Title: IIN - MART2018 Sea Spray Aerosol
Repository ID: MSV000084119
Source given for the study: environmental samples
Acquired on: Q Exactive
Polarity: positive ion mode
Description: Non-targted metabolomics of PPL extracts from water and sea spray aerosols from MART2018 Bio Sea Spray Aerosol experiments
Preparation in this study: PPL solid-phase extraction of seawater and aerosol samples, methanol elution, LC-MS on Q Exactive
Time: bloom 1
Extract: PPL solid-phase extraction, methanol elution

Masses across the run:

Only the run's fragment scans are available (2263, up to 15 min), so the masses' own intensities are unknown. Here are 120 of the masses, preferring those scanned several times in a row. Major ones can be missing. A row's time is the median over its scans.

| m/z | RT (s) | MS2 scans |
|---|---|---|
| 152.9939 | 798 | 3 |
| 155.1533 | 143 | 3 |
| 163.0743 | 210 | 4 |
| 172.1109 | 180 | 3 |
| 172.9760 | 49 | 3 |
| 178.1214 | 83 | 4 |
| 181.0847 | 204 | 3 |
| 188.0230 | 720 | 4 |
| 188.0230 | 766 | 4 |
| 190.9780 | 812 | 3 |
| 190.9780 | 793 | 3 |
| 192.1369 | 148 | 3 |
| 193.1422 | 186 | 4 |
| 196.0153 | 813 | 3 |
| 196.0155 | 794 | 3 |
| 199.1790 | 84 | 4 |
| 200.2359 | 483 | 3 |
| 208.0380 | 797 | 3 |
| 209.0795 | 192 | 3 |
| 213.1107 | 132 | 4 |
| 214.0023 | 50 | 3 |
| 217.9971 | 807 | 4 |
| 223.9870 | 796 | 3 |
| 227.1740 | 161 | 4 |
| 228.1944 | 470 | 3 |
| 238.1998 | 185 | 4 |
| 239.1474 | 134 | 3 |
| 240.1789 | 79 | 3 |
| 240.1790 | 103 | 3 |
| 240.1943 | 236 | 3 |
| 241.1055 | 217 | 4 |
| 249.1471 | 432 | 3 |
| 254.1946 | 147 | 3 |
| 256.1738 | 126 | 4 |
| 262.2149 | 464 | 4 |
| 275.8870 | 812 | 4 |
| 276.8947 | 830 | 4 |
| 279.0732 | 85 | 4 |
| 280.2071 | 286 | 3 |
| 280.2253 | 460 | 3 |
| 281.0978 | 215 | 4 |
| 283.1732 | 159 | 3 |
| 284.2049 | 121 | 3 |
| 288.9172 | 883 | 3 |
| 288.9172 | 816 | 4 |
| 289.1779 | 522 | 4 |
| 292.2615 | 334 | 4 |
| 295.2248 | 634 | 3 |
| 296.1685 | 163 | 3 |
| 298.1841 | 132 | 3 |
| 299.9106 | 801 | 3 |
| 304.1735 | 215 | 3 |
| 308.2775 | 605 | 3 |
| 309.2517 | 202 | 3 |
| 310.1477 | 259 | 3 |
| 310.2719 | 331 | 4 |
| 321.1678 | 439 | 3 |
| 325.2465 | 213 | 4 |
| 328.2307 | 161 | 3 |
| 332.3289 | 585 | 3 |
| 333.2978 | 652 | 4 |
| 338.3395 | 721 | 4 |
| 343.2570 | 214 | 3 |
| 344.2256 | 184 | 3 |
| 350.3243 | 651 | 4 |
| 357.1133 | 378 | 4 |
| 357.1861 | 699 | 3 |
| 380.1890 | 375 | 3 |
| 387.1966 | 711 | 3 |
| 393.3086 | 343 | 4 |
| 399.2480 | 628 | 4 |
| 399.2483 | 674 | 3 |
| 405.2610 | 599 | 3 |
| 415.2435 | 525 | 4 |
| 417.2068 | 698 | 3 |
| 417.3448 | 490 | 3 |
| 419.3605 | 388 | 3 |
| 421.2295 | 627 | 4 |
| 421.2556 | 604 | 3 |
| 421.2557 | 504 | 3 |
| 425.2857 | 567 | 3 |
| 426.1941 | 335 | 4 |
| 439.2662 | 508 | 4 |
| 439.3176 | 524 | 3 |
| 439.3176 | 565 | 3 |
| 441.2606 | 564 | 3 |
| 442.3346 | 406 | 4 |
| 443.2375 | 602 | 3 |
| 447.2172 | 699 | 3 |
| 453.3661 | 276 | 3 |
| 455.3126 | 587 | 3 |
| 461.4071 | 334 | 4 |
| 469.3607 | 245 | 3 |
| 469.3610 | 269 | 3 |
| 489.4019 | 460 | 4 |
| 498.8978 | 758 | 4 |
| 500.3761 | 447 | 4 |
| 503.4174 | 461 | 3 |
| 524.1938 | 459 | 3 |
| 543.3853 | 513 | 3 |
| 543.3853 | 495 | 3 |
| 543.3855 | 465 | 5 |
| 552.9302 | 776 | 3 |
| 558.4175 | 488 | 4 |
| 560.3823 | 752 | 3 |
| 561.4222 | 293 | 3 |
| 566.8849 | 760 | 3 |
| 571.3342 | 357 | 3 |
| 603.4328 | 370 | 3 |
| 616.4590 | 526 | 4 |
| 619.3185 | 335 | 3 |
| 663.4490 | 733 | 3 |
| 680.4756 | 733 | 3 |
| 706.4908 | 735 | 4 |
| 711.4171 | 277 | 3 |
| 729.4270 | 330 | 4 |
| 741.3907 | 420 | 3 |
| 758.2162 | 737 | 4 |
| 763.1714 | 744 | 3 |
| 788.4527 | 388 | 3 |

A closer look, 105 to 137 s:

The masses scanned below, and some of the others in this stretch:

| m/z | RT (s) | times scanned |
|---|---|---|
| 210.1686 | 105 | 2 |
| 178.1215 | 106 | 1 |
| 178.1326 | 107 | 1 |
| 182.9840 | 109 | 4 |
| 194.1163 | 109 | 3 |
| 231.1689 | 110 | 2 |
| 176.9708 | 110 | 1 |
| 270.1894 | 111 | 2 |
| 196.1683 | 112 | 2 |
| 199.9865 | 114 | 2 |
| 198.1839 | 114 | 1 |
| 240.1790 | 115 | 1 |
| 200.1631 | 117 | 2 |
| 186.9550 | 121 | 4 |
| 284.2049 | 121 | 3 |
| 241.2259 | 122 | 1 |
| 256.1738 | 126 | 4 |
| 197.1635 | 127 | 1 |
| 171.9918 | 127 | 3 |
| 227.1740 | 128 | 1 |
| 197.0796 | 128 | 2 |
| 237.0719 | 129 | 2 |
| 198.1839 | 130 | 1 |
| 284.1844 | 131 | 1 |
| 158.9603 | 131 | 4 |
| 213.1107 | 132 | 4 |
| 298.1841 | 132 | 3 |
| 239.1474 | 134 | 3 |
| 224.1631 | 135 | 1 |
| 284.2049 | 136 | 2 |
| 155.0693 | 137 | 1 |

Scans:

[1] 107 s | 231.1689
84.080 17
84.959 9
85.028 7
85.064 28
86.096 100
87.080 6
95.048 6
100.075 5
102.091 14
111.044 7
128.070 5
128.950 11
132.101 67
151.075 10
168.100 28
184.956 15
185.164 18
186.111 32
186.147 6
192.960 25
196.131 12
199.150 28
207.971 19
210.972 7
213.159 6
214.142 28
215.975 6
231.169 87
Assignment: Likely formula C11H22N2O3 ([M+H]+, ion C11H23N2O3+). Confidence 0.95.
Peak assignments: 231.169 = C11H23N2O3+ precursor | 214.142 = C11H20NO3+ | 213.159 = C11H21N2O2+ | 196.131 = C11H18NO2+ | 186.147 = C10H20NO2+ | 186.111 = C9H16NO3+ | 185.164 = C10H21N2O+ | 168.100 = C9H14NO2+ | 132.101 = C6H14NO2+ | 128.070 = C6H10NO2+ | 111.044 = C6H7O2+ | 102.091 = C5H12NO+ | 100.075 = C5H10NO+ | 95.048 = C6H7O+ | 87.080 = C5H11O+ | 86.096 = C5H12N+ | 85.064 = C5H9O+ | 85.028 = C4H5O2+ | 84.080 = C5H10N+

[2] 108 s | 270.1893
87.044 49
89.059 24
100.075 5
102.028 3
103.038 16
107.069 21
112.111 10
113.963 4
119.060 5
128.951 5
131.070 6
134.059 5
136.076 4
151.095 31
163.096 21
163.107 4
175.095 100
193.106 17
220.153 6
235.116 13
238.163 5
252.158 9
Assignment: Likely formula C11H24O6 ([M+NH4]+, ion C11H28NO6+). Confidence 0.72.
Peak assignments: 238.163 = C10H24NO5+ | 220.153 = C10H22NO4+ | 193.106 = C8H17O5+ | 175.095 = C8H15O4+ | 151.095 = C6H15O4+ | 131.070 = C6H11O3+ | 107.069 = C4H11O3+ | 103.038 = C4H7O3+ | 89.059 = C4H9O2+ | 87.044 = C4H7O2+

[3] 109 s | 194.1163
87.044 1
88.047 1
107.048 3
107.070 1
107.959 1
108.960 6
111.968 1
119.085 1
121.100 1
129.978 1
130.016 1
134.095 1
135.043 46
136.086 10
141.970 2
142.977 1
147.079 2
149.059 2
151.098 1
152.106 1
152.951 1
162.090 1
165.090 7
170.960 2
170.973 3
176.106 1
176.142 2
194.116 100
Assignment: Composition C11H16NO2+; not identified further. Confidence 0.96.
Peak assignments: 194.116 = C11H16NO2+ precursor | 165.090 = C10H13O2+ | 147.079 = C10H11O+ | 135.043 = C8H7O2+ | 107.048 = C7H7O+
Chance of each structure for C11H16NO2 [M]+: (4-carboxyphenyl)methyl-trimethylazanium, C[N+](C)(C)Cc1ccc(C(=O)O)cc1 0.29 | none of these 0.71

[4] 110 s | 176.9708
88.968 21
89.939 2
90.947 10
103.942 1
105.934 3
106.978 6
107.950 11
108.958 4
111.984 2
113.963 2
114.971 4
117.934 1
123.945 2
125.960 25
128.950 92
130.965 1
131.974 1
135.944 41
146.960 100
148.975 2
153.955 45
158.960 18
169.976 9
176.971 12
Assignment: Reads as inorganic or metal-containing ion. Confidence 0.80.

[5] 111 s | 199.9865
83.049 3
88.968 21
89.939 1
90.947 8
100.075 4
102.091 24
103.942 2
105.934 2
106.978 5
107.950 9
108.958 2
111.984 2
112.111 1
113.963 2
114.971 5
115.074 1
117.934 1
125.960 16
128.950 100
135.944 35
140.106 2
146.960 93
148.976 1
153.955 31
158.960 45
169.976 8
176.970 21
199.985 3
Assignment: Reads as inorganic or metal-containing ion. Confidence 0.80.

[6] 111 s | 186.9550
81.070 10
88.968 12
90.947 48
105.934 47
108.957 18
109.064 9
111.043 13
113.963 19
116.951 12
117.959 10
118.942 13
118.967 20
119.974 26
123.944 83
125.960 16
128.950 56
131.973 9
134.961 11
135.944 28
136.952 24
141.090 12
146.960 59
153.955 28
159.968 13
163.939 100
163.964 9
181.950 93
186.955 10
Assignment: Reads as inorganic or metal-containing ion. Confidence 0.80.

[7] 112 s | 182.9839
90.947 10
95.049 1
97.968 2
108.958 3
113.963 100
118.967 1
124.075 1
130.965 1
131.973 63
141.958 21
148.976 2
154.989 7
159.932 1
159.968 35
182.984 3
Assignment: Reads as inorganic or metal-containing ion. Confidence 0.80.

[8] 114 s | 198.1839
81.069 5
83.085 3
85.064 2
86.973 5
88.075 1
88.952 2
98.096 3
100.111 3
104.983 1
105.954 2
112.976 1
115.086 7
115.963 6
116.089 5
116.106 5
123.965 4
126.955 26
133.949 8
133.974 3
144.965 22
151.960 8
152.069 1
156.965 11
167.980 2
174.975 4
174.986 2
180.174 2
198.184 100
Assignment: Likely formula C12H23NO ([M+H]+, ion C12H24NO+).

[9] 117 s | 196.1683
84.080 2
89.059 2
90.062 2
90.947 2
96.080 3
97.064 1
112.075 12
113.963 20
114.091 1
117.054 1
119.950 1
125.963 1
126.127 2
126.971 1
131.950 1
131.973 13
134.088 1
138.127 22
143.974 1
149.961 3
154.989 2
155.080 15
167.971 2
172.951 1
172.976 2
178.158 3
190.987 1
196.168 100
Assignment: Ion formula probably C12H22NO+.

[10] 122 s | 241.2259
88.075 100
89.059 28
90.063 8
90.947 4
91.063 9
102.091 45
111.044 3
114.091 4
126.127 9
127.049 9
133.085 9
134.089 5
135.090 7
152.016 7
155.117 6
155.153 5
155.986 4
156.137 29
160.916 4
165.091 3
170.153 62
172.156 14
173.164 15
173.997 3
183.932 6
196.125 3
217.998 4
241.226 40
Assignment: Composition C14H29N2O+; not identified further. Confidence 0.93.
Peak assignments: 241.226 = C14H29N2O+ precursor | 173.164 = C9H21N2O+ | 170.153 = C10H20NO+ | 156.137 = C9H18NO+ | 155.153 = C9H19N2+ | 155.117 = C8H15N2O+ | 126.127 = C8H16N+ | 102.091 = C5H12NO+ | 88.075 = C4H10NO+

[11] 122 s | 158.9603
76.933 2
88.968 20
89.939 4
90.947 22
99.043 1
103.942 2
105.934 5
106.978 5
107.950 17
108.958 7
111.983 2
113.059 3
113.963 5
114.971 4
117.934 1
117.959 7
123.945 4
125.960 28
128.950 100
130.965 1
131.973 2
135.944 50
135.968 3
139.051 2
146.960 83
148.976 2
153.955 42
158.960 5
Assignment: Reads as inorganic or metal-containing ion. Confidence 0.80.

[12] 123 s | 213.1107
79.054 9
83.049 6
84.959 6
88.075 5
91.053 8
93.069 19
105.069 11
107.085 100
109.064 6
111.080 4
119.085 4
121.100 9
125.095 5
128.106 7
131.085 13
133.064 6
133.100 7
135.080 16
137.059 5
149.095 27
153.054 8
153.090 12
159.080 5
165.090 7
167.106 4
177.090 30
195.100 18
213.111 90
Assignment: Likely formula C11H16O4 ([M+H]+, ion C11H17O4+). Confidence 0.90.
Peak assignments: 213.111 = C11H17O4+ precursor | 195.100 = C11H15O3+ | 177.090 = C11H13O2+ | 167.106 = C10H15O2+ | 165.090 = C10H13O2+ | 159.080 = C11H11O+ | 153.090 = C9H13O2+ | 153.054 = C8H9O3+ | 149.095 = C10H13O+ | 137.059 = C8H9O2+ | 135.080 = C9H11O+ | 133.100 = C10H13+ | 133.064 = C9H9O+ | 131.085 = C10H11+ | 125.095 = C8H13O+ | 121.100 = C9H13+ | 119.085 = C9H11+ | 111.080 = C7H11O+ | 109.064 = C7H9O+ | 107.085 = C8H11+ | 105.069 = C8H9+ | 93.069 = C7H9+ | 91.053 = C7H7+ | 83.049 = C5H7O+ | 79.054 = C6H7+

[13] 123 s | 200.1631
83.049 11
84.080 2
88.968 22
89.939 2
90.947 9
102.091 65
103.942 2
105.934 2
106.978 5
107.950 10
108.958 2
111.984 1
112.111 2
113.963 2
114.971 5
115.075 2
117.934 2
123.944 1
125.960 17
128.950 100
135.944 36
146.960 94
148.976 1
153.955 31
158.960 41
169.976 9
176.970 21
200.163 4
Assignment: Ion formula probably C11H22NO2+. This spectrum alone may not be enough to confirm it. Much of the strong signal is not assigned to this ion.

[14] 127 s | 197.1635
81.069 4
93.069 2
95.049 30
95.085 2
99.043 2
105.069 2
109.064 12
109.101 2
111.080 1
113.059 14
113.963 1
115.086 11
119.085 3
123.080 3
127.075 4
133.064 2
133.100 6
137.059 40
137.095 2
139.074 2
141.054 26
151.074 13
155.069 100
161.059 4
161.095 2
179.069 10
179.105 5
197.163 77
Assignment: Ion formula probably C11H21N2O+. This scan alone may not settle the call. Much of the strong signal is not assigned to this ion.

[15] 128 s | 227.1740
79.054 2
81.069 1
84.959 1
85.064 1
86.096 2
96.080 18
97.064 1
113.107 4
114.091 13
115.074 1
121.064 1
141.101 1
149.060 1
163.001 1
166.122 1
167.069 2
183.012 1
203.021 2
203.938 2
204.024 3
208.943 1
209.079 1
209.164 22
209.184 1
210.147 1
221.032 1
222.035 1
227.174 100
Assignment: Composition C12H23N2O2+; not identified further. Confidence 0.99.
Peak assignments: 227.174 = C12H23N2O2+ precursor | 209.164 = C12H21N2O+ | 115.074 = C6H11O2+ | 114.091 = C6H12NO+ | 113.107 = C6H13N2+ | 97.064 = C6H9O+ | 96.080 = C6H10N+ | 86.096 = C5H12N+ | 85.064 = C5H9O+ | 79.054 = C6H7+

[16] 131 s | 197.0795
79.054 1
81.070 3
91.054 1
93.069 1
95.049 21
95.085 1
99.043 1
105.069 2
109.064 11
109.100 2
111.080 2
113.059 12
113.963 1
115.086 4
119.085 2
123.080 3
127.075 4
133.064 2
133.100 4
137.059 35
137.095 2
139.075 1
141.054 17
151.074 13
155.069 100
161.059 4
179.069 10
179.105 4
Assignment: Likely formula C10H12O4 ([M+H]+, ion C10H13O4+). Confidence 0.72.
Peak assignments: 179.069 = C10H11O3+ | 161.059 = C10H9O2+ | 155.069 = C8H11O3+ | 151.074 = C9H11O2+ | 141.054 = C7H9O3+ | 137.059 = C8H9O2+ | 113.059 = C6H9O2+ | 109.064 = C7H9O+ | 95.049 = C6H7O+

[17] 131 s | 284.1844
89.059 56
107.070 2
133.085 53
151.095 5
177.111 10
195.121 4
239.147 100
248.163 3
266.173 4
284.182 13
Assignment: Fragments with one fitting formula: 151.095 C6H15O4+, 133.085 C6H13O3+, 89.059 C4H9O2+. Commonly read as 133.085 (polyethylene glycol unit), 89.059 (polyethylene glycol unit), though other structures fit. No formula scored well. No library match.

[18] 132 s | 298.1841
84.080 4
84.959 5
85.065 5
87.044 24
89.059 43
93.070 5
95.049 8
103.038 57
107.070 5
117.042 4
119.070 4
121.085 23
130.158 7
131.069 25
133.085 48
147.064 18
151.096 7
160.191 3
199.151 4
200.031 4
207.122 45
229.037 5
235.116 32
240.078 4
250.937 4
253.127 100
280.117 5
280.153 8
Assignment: Likely formula C12H24O7 ([M+NH4]+, ion C12H28NO7+). Confidence 0.96. Likely class: Carboxylic acids and derivatives.
Peak assignments: 253.127 = C10H21O7+ | 235.116 = C10H19O6+ | 207.122 = C9H19O5+ | 151.096 = C6H15O4+ | 147.064 = C6H11O4+ | 133.085 = C6H13O3+ | 131.069 = C6H11O3+ | 121.085 = C5H13O3+ | 107.070 = C4H11O3+ | 103.038 = C4H7O3+ | 95.049 = C6H7O+ | 89.059 = C4H9O2+ | 87.044 = C4H7O2+ | 85.065 = C5H9O+
Chance of each structure for C12H24O7 [M+NH4]+: CCOC(=O)COCCOCCOCCOCCO 0.48 | none of these 0.52

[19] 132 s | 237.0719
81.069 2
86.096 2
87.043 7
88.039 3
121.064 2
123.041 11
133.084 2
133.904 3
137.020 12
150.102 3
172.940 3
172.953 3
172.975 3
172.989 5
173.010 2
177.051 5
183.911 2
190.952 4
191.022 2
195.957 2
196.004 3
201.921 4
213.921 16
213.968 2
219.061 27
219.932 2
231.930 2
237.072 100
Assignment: Composition C10H14NaO5+; not identified further. This ion alone may not settle the call. Confidence 0.92.
Peak assignments: 237.072 = C10H14NaO5+ precursor | 219.061 = C10H12NaO4+ | 177.051 = C8H10NaO3+ | 137.020 = C5H6NaO3+ | 123.041 = C5H8NaO2+ | 121.064 = C8H9O+ | 87.043 = C4H7O2+ | 81.069 = C6H9+

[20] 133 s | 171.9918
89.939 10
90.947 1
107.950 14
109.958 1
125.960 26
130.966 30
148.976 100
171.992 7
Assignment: Reads as inorganic or metal-containing ion. Confidence 0.80.

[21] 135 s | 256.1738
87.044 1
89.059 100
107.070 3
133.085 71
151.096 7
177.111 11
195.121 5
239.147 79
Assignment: Best structure, with high confidence: pentaethylene glycol, OCCOCCOCCOCCOCCO (C10H22O6, [M+NH4]+). Confidence 0.91.
Peak assignments: 239.147 = C10H23O6+ | 195.121 = C8H19O5+ (piece *OCCOCCOCCOCCO) | 177.111 = C8H17O4+ (piece *CCOCCOCCOCCO) | 151.096 = C6H15O4+ (piece *OCCOCCOCCO) | 133.085 = C6H13O3+ (piece *CCOCCOCCO) | 89.059 = C4H9O2+ (piece *CCOCCO)
Chance of each structure for C10H22O6 [M+NH4]+: pentaethylene glycol, OCCOCCOCCOCCOCCO 0.91 | none of these 0.09

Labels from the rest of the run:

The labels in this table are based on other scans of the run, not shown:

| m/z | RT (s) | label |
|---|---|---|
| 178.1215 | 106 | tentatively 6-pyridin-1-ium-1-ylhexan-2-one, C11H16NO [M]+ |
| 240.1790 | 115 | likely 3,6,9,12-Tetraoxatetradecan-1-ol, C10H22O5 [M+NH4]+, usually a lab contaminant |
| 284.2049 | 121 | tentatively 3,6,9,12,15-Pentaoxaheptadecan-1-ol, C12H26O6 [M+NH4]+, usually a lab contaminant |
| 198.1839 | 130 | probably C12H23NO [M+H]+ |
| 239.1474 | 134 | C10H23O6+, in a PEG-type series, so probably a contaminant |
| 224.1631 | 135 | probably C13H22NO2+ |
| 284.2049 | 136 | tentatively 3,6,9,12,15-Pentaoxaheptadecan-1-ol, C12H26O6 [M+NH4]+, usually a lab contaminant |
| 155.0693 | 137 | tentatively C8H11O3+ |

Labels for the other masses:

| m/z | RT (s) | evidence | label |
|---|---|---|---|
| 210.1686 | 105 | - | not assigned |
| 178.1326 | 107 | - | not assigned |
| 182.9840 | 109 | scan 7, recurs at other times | probably an inorganic or metal-containing ion (perhaps background, or a peak's tail) |
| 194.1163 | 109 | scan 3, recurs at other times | C11H16NO2+ (perhaps background, or a peak's tail) |
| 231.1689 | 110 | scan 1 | probably C11H22N2O3 [M+H]+ |
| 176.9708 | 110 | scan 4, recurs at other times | probably an inorganic or metal-containing ion (perhaps background, or a peak's tail) |
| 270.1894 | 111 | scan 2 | probably C11H24O6 [M+NH4]+ |
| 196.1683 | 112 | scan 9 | tentatively C12H22NO+ |
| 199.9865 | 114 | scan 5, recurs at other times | probably an inorganic or metal-containing ion (perhaps background, or a peak's tail) |
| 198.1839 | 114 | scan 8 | probably C12H23NO [M+H]+ |
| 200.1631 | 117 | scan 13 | tentatively C11H22NO2+ (the spectrum may be mixed) |
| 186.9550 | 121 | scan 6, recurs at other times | probably an inorganic or metal-containing ion (perhaps background, or a peak's tail) |
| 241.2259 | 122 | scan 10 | C14H29N2O+ |
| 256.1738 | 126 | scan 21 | pentaethylene glycol, C10H22O6 [M+NH4]+, usually a lab contaminant |
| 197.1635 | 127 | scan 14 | tentatively C11H21N2O+ (the spectrum may be mixed) |
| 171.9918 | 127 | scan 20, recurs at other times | probably an inorganic or metal-containing ion (perhaps background, or a peak's tail) |
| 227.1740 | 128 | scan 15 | C12H23N2O2+ |
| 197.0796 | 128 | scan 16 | probably C10H12O4 [M+H]+ |
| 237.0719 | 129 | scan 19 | probably C10H14NaO5+ |
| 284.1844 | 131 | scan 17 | not assigned |
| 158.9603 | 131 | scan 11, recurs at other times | probably an inorganic or metal-containing ion (perhaps background, or a peak's tail) |
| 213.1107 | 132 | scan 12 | probably C11H16O4 [M+H]+ |
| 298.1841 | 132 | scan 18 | probably C12H24O7 [M+NH4]+ |